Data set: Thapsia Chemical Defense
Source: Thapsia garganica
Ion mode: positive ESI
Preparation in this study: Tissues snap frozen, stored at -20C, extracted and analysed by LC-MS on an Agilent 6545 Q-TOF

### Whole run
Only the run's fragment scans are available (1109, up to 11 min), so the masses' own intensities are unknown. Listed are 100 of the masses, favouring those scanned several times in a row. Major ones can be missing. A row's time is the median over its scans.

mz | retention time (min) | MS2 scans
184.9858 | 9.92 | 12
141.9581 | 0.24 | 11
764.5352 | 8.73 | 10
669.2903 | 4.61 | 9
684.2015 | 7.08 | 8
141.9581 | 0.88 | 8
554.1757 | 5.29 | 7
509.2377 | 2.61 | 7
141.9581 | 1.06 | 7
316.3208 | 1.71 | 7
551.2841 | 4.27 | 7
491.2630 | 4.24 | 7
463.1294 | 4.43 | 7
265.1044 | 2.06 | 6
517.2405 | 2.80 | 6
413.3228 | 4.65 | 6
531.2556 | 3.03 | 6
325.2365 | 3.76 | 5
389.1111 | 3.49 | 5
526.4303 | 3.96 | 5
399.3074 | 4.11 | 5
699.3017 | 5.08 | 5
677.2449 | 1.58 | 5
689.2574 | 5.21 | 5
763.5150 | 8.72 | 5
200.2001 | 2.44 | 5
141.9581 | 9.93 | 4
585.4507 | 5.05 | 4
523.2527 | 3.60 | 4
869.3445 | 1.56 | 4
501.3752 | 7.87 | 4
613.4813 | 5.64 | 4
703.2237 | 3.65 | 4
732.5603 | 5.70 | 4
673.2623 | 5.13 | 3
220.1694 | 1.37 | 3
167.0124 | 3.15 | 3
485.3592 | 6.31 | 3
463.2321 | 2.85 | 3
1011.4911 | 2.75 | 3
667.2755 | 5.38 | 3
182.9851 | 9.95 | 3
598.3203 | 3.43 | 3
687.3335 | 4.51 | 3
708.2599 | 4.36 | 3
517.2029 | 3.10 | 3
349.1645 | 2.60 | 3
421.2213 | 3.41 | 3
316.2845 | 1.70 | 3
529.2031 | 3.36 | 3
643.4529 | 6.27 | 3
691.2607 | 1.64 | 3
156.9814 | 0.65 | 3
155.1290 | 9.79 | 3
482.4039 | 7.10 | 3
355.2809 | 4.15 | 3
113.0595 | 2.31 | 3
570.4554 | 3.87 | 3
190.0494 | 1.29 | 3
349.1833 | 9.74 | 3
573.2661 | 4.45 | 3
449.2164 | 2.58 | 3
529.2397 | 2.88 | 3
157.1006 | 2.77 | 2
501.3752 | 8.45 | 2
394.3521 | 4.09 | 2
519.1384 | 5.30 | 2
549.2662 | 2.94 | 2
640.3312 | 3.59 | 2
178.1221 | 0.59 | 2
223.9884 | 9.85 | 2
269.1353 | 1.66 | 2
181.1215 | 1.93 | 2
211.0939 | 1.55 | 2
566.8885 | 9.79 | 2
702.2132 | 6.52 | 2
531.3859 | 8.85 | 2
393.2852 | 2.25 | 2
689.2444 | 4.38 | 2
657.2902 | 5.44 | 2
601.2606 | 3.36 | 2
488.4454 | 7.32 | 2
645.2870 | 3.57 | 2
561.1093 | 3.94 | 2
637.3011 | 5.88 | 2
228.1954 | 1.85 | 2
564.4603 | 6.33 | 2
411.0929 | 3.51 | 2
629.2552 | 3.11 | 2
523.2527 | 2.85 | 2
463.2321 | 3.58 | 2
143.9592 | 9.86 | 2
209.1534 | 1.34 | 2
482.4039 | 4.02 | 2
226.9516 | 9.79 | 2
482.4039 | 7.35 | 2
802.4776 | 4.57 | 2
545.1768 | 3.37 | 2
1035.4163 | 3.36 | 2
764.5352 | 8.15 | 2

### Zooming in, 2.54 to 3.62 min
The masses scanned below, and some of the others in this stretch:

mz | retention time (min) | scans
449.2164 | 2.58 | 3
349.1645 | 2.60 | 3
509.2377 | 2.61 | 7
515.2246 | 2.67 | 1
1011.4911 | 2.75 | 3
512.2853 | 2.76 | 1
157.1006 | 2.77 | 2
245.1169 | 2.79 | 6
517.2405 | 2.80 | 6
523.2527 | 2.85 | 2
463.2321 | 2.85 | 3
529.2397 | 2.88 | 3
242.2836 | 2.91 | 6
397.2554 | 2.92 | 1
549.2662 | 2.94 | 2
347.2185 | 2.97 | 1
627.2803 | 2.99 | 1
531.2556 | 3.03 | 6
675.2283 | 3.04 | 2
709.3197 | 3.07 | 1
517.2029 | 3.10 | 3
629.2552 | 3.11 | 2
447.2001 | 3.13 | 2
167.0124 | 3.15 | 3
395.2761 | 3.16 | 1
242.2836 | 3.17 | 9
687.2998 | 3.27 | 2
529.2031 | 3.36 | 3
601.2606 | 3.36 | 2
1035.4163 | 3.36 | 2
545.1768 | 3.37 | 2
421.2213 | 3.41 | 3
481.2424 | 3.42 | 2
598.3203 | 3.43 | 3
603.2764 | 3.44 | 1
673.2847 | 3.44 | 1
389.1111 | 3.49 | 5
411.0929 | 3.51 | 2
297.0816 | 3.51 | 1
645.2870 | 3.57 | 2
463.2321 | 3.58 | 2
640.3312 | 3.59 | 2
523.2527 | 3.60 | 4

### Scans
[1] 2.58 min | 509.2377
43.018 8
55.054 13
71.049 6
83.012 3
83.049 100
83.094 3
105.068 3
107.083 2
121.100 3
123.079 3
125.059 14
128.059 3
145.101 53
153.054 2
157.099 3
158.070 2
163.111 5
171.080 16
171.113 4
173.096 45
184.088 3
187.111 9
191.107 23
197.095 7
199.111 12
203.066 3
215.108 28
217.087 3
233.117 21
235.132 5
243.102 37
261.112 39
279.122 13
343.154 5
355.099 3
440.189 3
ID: [M+H]+ of C26H36O10. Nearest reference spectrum Nortrilobolide, CC(=CC)C(=O)OC1CC2C(=C1C)C1OC(=O)C(C)(O)C1(O)C(OC(=O)CCC)CC2(C)OC(C)=O; the fit is partial, so an isomer is as likely. Belongs to Organic acids and derivatives > Carboxylic acids and derivatives.
Peak assignments:
- 83.049 = C5H7O+
- 121.100 = C9H13+
- 125.059 = C7H9O2+
- 145.101 = C11H13+
- 163.111 = C11H15O+
- 171.080 = C12H11O+
- 173.096 = C12H13O+
- 187.111 = C13H15O+
- 191.107 = C12H15O2+
- 197.095 = C14H13O+
- 199.111 = C14H15O+
- 233.117 = C14H17O3+
- 235.132 = C14H19O3+
- 243.102 = C15H15O3+
- 261.112 = C15H17O4+
- 279.122 = C15H19O5+
- 343.154 = C20H23O5+

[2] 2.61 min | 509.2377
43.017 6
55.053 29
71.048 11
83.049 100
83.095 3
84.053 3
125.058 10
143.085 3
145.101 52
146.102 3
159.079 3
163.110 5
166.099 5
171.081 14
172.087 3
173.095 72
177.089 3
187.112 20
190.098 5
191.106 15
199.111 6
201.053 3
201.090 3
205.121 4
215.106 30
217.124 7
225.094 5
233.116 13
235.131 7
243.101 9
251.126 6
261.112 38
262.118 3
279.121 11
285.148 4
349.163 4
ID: [M+H]+ of C26H36O10. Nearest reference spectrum Nortrilobolide, CC1(O)C(=O)OC2C3=C(C)C(OC(=O)C(C)=CC)CC3C(C)(OC(C)=O)CC(OC(=O)CCC)C21O; the fit is partial, so an isomer is as likely. Compound class: Carboxylic acids and derivatives.
Peak assignments:
- 83.049 = C5H7O+
- 125.058 = C7H9O2+
- 143.085 = C11H11+
- 145.101 = C11H13+
- 159.079 = C11H11O+
- 163.110 = C11H15O+
- 171.081 = C12H11O+
- 173.095 = C12H13O+
- 187.112 = C13H15O+
- 191.106 = C12H15O2+
- 199.111 = C14H15O+
- 201.090 = C13H13O2+
- 215.106 = C14H15O2+
- 233.116 = C14H17O3+
- 235.131 = C14H19O3+
- 243.101 = C15H15O3+
- 251.126 = C14H19O4+
- 261.112 = C15H17O4+
- 279.121 = C15H19O5+

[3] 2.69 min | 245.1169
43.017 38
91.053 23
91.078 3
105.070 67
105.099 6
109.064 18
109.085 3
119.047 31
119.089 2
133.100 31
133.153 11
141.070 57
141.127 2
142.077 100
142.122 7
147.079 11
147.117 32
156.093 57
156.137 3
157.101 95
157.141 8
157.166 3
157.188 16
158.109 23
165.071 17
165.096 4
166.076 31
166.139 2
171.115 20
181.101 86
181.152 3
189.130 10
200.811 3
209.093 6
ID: The ion is C15H17O3+.
Peak assignments:
- 43.017 = C2H3O+
- 105.070 = C8H9+
- 109.064 = C7H9O+
- 133.100 = C10H13+
- 141.070 = C11H9+
- 142.077 = C11H10+•
- 147.079 = C10H11O+ loss of C5H6O2
- 147.117 = C11H15+ loss of C4H2O3
- 156.093 = C12H12+•
- 157.101 = C12H13+ loss of C3H4O3
- 158.109 = C12H14+•
- 181.101 = C14H13+ loss of CH2O2 + H2O

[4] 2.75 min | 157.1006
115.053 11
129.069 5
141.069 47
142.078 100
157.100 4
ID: The ion is C12H13+.
Peak assignments:
- 115.053 = C9H7+ loss of C3H6
- 129.069 = C10H9+ loss of C2H4
- 141.069 = C11H9+ loss of CH4
- 142.078 = C11H10+•
- 157.100 = C12H13+ precursor

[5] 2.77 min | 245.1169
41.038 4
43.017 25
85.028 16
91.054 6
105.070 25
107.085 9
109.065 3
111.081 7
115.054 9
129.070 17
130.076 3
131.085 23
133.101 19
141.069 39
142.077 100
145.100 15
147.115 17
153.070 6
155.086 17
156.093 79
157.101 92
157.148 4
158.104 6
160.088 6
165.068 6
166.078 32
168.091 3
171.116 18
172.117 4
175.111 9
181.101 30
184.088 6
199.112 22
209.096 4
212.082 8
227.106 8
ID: The ion is C15H17O3+.
Peak assignments:
- 41.038 = C3H5+
- 43.017 = C2H3O+
- 85.028 = C4H5O2+
- 91.054 = C7H7+
- 105.070 = C8H9+
- 107.085 = C8H11+
- 111.081 = C7H11O+
- 115.054 = C9H7+
- 129.070 = C10H9+
- 131.085 = C10H11+
- 133.101 = C10H13+
- 141.069 = C11H9+
- 142.077 = C11H10+•
- 145.100 = C11H13+
- 147.115 = C11H15+ loss of C4H2O3
- 153.070 = C12H9+ loss of C3H8O3
- 155.086 = C12H11+ loss of C3H6O3
- 156.093 = C12H12+•
- 157.101 = C12H13+ loss of C3H4O3
- 166.078 = C13H10+•
- 171.116 = C13H15+ loss of C2H2O3
- 175.111 = C12H15O+ loss of C3H2O2
- 181.101 = C14H13+ loss of CH2O2 + H2O
- 199.112 = C14H15O+ loss of CH2O2
- 227.106 = C15H15O2+ loss of H2O

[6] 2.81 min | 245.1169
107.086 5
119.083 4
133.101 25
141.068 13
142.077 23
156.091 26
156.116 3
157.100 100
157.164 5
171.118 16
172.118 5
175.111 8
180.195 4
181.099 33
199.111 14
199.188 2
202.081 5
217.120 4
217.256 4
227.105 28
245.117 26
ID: The ion is C15H17O3+.
Peak assignments:
- 107.086 = C8H11+
- 133.101 = C10H13+
- 141.068 = C11H9+
- 142.077 = C11H10+•
- 157.100 = C12H13+ loss of C3H4O3
- 171.118 = C13H15+ loss of C2H2O3
- 175.111 = C12H15O+ loss of C3H2O2
- 181.099 = C14H13+ loss of CH2O2 + H2O
- 199.111 = C14H15O+ loss of CH2O2
- 227.105 = C15H15O2+ loss of H2O
- 245.117 = C15H17O3+ precursor

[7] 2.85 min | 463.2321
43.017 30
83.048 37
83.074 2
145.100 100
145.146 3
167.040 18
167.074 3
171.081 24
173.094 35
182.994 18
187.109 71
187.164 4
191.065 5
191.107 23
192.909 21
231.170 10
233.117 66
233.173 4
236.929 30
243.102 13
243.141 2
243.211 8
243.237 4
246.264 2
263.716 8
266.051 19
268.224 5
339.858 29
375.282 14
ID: The ion is C25H35O8+.
Peak assignments:
- 43.017 = C2H3O+
- 83.048 = C5H7O+
- 145.100 = C11H13+
- 173.094 = C12H13O+
- 191.107 = C12H15O2+
- 233.117 = C14H17O3+
- 233.173 = C12H25O4+
- 243.102 = C15H15O3+
- 243.211 = C18H27+

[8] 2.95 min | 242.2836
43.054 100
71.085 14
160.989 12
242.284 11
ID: The ion is C16H36N+. Likely class: Organonitrogen compounds.
Peak assignments:
- 43.054 = C3H7+
- 71.085 = C5H11+
- 242.284 = C16H36N+ precursor

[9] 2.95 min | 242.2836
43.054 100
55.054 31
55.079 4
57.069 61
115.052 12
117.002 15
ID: The ion is C16H36N+. Likely class: Organonitrogen compounds.
Peak assignments:
- 43.054 = C3H7+
- 55.054 = C4H7+
- 57.069 = C4H9+

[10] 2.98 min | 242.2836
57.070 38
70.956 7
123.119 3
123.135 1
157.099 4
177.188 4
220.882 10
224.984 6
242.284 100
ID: The ion is C16H36N+. Likely class: Organonitrogen compounds.
Peak assignments:
- 57.070 = C4H9+
- 242.284 = C16H36N+ precursor

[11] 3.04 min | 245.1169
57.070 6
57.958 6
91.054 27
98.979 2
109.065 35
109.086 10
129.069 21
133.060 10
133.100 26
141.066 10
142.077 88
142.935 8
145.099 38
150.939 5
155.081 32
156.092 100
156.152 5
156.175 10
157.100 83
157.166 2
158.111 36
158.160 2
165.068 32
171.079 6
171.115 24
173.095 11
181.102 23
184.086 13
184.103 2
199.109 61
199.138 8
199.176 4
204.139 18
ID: The ion is C15H17O3+.
Peak assignments:
- 57.070 = C4H9+
- 91.054 = C7H7+
- 109.065 = C7H9O+
- 129.069 = C10H9+
- 133.100 = C10H13+
- 142.077 = C11H10+•
- 156.092 = C12H12+•
- 157.100 = C12H13+ loss of C3H4O3
- 165.068 = C13H9+
- 171.115 = C13H15+ loss of C2H2O3
- 173.095 = C12H13O+ loss of C3H4O2
- 181.102 = C14H13+ loss of CH2O2 + H2O

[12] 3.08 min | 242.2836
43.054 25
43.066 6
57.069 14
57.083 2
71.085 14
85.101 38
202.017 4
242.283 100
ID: The ion is C16H36N+. Likely class: Organonitrogen compounds.
Peak assignments:
- 43.054 = C3H7+
- 57.069 = C4H9+
- 71.085 = C5H11+
- 85.101 = C6H13+
- 242.283 = C16H36N+ precursor

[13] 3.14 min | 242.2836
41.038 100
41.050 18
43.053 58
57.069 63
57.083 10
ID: The ion is C16H36N+. Likely class: Organonitrogen compounds.
Peak assignments:
- 41.038 = C3H5+
- 43.053 = C3H7+
- 57.069 = C4H9+

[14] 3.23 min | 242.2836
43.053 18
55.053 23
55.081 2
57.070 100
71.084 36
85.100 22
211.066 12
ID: The ion is C16H36N+. Likely class: Organonitrogen compounds.
Peak assignments:
- 43.053 = C3H7+
- 55.053 = C4H7+
- 57.070 = C4H9+
- 71.084 = C5H11+
- 85.100 = C6H13+

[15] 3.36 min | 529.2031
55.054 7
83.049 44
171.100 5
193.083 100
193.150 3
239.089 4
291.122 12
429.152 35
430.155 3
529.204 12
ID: Likely Neohelmanthicin A, CC=C(C)C(=O)OC(c1cc(OC)c2c(c1)OCO2)C(C)OC(=O)C(C)(O)C(C)OC(=O)C(C)=CC (C26H34O10, [M+Na]+). Likely class: Benzodioxoles.
Ranked candidates for C26H34O10 [M+Na]+:
- Neohelmanthicin A, CC=C(C)C(=O)OC(c1cc(OC)c2c(c1)OCO2)C(C)OC(=O)C(C)(O)C(C)OC(=O)C(C)=CC (0.73)
- CC=C(C)C(=O)OC(c1cc(OC)c2c(c1)OCO2)C(C)OC(=O)C(C)(OC(=O)C(C)=CC)C(C)O (0.03)
- other (0.24)
Peak assignments:
- 55.054 = C4H7+ (piece *C(C)=CC)
- 83.049 = C5H7O+ (piece *C(=O)C(C)=CC)
- 171.100 = C9H15O3+ (piece *C(C)(O)C(C)OC(=O)C(C)=CC)
- 193.083 = C9H14NaO3+
- 291.122 = C16H19O5+ (piece *C(C)C(OC(=O)C(C)=CC)c1cc(OC)c2c(c1)OCO2)
- 529.204 = C26H34NaO10+ precursor

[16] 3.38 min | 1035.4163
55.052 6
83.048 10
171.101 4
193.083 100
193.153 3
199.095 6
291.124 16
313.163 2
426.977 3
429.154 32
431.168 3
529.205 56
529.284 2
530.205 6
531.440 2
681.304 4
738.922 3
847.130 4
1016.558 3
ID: Comes out with scan 15, and together they fit one molecule, C26H34O10, as [M+Na]+ there and [2M+Na]+ here. The ion is then C52H68NaO20+.
Peak assignments:
- 83.048 = C3H8NaO+
- 171.101 = C9H15O3+
- 193.083 = C9H14NaO3+
- 291.124 = C16H19O5+

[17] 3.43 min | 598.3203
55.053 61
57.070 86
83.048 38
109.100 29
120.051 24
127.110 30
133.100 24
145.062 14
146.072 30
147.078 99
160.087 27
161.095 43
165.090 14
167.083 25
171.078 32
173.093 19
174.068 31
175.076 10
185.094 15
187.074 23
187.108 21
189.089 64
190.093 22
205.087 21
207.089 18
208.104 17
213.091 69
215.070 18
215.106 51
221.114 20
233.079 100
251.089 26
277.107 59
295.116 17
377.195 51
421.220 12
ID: C30H48NO11+; most likely C30H44O11 as [M+NH4]+. No structure assigned.
Ranked candidates for C30H44O11 [M+NH4]+:
- CC=C(C)C(=O)OC1C(C)=C2C(C1OC(=O)CCCCCCC)C(C)(OC(C)=O)CC(O)C1(O)C2OC(=O)C1(C)O (0.33)
- CC=C(C)C(=O)OC1C(C)=C2C(C1OC(=O)CCCCCCC)C(C)(OC(C)=O)CC1OC(=O)C(C)(O)C1(O)C2O (0.10)
- CCCCCCCC(=O)OC1C(=O)C(C)=C2C1C(C)(OC(C)=O)CC(OC(=O)C(C)CC)C1(O)C2OC(=O)C1(C)O (0.03)
- other (0.54)
Peak assignments:
- 55.053 = C4H7+
- 57.070 = C4H9+
- 83.048 = C5H7O+
- 109.100 = C8H13+
- 133.100 = C10H13+
- 146.072 = C10H10O+•
- 160.087 = C11H12O+•
- 161.095 = C11H13O+
- 165.090 = C10H13O2+
- 174.068 = C11H10O2+•
- 175.076 = C11H11O2+
- 187.074 = C12H11O2+
- 205.087 = C12H13O3+
- 207.089 = C11H13NO3+•
- 213.091 = C14H13O2+
- 215.070 = C13H11O3+
- 215.106 = C14H15O2+
- 233.079 = C13H13O4+
- 251.089 = C13H15O5+
- 277.107 = C15H17O5+
- 295.116 = C15H19O6+
- 377.195 = C21H29O6+
- 421.220 = C23H33O7+

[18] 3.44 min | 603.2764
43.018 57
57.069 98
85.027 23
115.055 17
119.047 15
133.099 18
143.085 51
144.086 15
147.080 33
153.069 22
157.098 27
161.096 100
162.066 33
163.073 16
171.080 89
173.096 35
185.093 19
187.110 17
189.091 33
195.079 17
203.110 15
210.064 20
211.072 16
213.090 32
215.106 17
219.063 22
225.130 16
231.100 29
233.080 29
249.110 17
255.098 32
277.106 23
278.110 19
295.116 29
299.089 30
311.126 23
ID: Comes out with scan 17, and the two masses fit one molecule, C30H44O11, as [M+NH4]+ there and [M+Na]+ here. Tentatively CC=C(C)C(=O)OC1C(C)=C2C(C1OC(=O)CCCCCCC)C(C)(OC(C)=O)CC(O)C1(O)C2OC(=O)C1(C)O or a related isomer (C30H44O11, [M+Na]+). A better scan would help confirm this.
Ranked candidates for C30H44O11 [M+Na]+:
- CC=C(C)C(=O)OC1C(C)=C2C(C1OC(=O)CCCCCCC)C(C)(OC(C)=O)CC(O)C1(O)C2OC(=O)C1(C)O (0.31)
- CC=C(C)C(=O)OC1C(C)=C2C(C1OC(=O)CCCCCCC)C(C)(OC(C)=O)CC1OC(=O)C(C)(O)C1(O)C2O (0.06)
- other (0.63)
Peak assignments:
- 43.018 = C2H3O+
- 57.069 = C4H9+
- 85.027 = C2H6NaO2+
- 119.047 = C6H8NaO+
- 143.085 = C11H11+
- 147.080 = C10H11O+
- 153.069 = C12H9+
- 161.096 = C11H13O+
- 162.066 = C10H10O2+•
- 163.073 = C8H12NaO2+
- 171.080 = C12H11O+
- 173.096 = C12H13O+
- 185.093 = C11H14NaO+
- 189.091 = C12H13O2+
- 210.064 = C12H11NaO2+•
- 211.072 = C12H12NaO2+
- 213.090 = C14H13O2+
- 215.106 = C14H15O2+
- 231.100 = C14H15O3+
- 233.080 = C13H13O4+
- 255.098 = C14H16NaO3+
- 277.106 = C15H17O5+

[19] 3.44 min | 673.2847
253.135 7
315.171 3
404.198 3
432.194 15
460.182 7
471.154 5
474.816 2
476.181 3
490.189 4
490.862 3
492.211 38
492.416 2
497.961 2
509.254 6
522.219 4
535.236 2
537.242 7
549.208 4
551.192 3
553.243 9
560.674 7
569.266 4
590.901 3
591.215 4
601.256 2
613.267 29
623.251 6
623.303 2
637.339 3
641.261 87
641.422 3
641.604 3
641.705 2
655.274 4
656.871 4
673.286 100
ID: C36H41N4O9+; most likely C36H40N4O9 as [M+H]+. No structure assigned. Likely class: Tetrapyrroles and derivatives. A better scan would help confirm this.
Peak assignments:
- 253.135 = C16H17N2O+
- 471.154 = C27H23N2O6+
- 492.211 = C27H30N3O6+
- 549.208 = C31H33O9+
- 569.266 = C34H37N2O6+
- 613.267 = C34H37N4O7+ loss of C2H4O2
- 623.251 = C35H35N4O7+
- 641.261 = C35H37N4O8+ loss of CH4O
- 655.274 = C36H39N4O8+ loss of H2O
- 673.286 = C36H41N4O9+ precursor

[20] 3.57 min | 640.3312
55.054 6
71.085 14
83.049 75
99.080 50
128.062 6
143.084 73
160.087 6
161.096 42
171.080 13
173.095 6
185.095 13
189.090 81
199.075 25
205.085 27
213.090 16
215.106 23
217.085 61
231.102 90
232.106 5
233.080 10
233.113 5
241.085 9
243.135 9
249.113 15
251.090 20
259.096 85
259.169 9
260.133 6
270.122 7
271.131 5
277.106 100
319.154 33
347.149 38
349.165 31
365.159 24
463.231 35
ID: C32H50NO12+; most likely C32H46O12 as [M+NH4]+. No structure assigned. Likely class: Carboxylic acids and derivatives.
Ranked candidates for C32H46O12 [M+NH4]+:
- thapsigargicin, CC=C(C)C(=O)OC1C(C)=C2C(C1OC(=O)CCCCC)C(C)(OC(C)=O)CC(OC(=O)CCC)C1(O)C2OC(=O)C1(C)O (0.43)
- CC=C(C)C(=O)OC1C(C)=C2C(C1OC(=O)CCCC)C(C)(OC(C)=O)CC(OC(=O)C(C)CC)C1(O)C2OC(=O)C1(C)O (0.07)
- other (0.50)
Peak assignments:
- 55.054 = C4H7+
- 71.085 = C5H11+
- 83.049 = C5H7O+
- 99.080 = C6H11O+
- 143.084 = C11H11+
- 161.096 = C11H13O+
- 171.080 = C12H11O+
- 173.095 = C12H13O+
- 185.095 = C13H13O+
- 189.090 = C12H13O2+
- 199.075 = C13H11O2+
- 205.085 = C12H13O3+
- 213.090 = C14H13O2+
- 215.106 = C14H15O2+
- 217.085 = C13H13O3+
- 231.102 = C14H15O3+
- 233.080 = C13H13O4+
- 241.085 = C15H13O3+
- 249.113 = C14H17O4+
- 251.090 = C13H15O5+
- 259.096 = C15H15O4+
- 259.169 = C17H23O2+
- 271.131 = C17H19O3+
- 277.106 = C15H17O5+
- 319.154 = C18H23O5+
- 347.149 = C19H23O6+
- 349.165 = C19H25O6+
- 365.159 = C19H25O7+
- 463.231 = C25H35O8+

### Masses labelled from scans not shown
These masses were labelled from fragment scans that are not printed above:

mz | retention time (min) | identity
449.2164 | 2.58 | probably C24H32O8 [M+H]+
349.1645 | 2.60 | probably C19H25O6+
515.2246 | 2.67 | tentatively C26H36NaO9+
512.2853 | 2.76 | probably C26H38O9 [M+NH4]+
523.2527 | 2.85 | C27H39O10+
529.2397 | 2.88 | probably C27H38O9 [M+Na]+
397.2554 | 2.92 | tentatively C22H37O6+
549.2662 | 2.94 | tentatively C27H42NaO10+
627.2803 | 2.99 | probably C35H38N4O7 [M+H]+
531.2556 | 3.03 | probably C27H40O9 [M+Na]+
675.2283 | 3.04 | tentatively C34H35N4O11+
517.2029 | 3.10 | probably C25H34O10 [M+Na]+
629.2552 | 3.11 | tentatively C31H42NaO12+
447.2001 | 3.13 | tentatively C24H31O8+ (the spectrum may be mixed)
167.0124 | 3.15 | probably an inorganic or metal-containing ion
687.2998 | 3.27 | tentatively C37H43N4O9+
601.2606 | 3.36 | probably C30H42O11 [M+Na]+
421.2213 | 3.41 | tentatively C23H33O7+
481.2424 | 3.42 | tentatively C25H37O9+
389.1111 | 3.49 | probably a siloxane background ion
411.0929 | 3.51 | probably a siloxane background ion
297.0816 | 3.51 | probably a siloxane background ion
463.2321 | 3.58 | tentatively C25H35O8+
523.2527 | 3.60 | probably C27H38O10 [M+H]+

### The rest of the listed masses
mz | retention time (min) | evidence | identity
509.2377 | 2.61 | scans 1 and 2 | tentatively Nortrilobolide or an isomer, C26H36O10 [M+H]+
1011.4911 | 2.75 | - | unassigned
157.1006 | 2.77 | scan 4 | C12H13+
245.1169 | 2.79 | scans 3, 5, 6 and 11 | C15H17O3+
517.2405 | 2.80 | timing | probably [M+Na]+ of the molecule that gives 512.2853 (C26H38O9)
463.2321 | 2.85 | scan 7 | C25H35O8+
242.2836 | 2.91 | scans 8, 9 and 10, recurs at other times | C16H36N+ (perhaps background, or a peak's tail)
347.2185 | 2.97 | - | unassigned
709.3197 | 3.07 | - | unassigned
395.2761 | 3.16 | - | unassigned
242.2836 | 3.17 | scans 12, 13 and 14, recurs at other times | C16H36N+ (perhaps background, or a peak's tail)
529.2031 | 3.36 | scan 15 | likely Neohelmanthicin A, C26H34O10 [M+Na]+
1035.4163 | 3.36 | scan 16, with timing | probably [2M+Na]+ of the molecule that gives 529.2031 (likely Neohelmanthicin A)
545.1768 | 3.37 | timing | probably [M+K]+ of the molecule that gives 529.2031 (likely Neohelmanthicin A)
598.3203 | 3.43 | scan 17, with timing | probably [M+NH4]+ of the molecule that gives 603.2764 (C30H44O11)
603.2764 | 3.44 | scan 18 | tentatively CC=C(C)C(=O)OC1C(C)=C2C(C1OC(=O)CCCCCCC)C(C)(OC(C)=O)CC(O)C1(O)C2OC(=O)C1(C)O or an isomer, C30H44O11 [M+Na]+
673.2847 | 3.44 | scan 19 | probably C36H40N4O9 [M+H]+
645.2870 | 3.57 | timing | probably [M+Na]+ of the molecule that gives 640.3312 (C32H46O12)
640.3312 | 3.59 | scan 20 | probably C32H46O12 [M+NH4]+

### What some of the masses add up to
- At 2.76 min, 2 masses probably come from one molecule, C26H38O9: 512.2853 [M+NH4]+ and 517.2405 [M+Na]+.
- At 3.36 min, 3 masses probably come from one molecule, likely Neohelmanthicin A (C26H34O10): 529.2031 [M+Na]+, 545.1768 [M+K]+ and 1035.4163 [2M+Na]+.
- At 3.44 min, 2 masses probably come from one molecule, tentatively CC=C(C)C(=O)OC1C(C)=C2C(C1OC(=O)CCCCCCC)C(C)(OC(C)=O)CC(O)C1(O)C2OC(=O)C1(C)O or an isomer (C30H44O11): 603.2764 [M+Na]+ and 598.3203 [M+NH4]+.
- At 3.59 min, 2 masses probably come from one molecule, C32H46O12: 640.3312 [M+NH4]+ and 645.2870 [M+Na]+.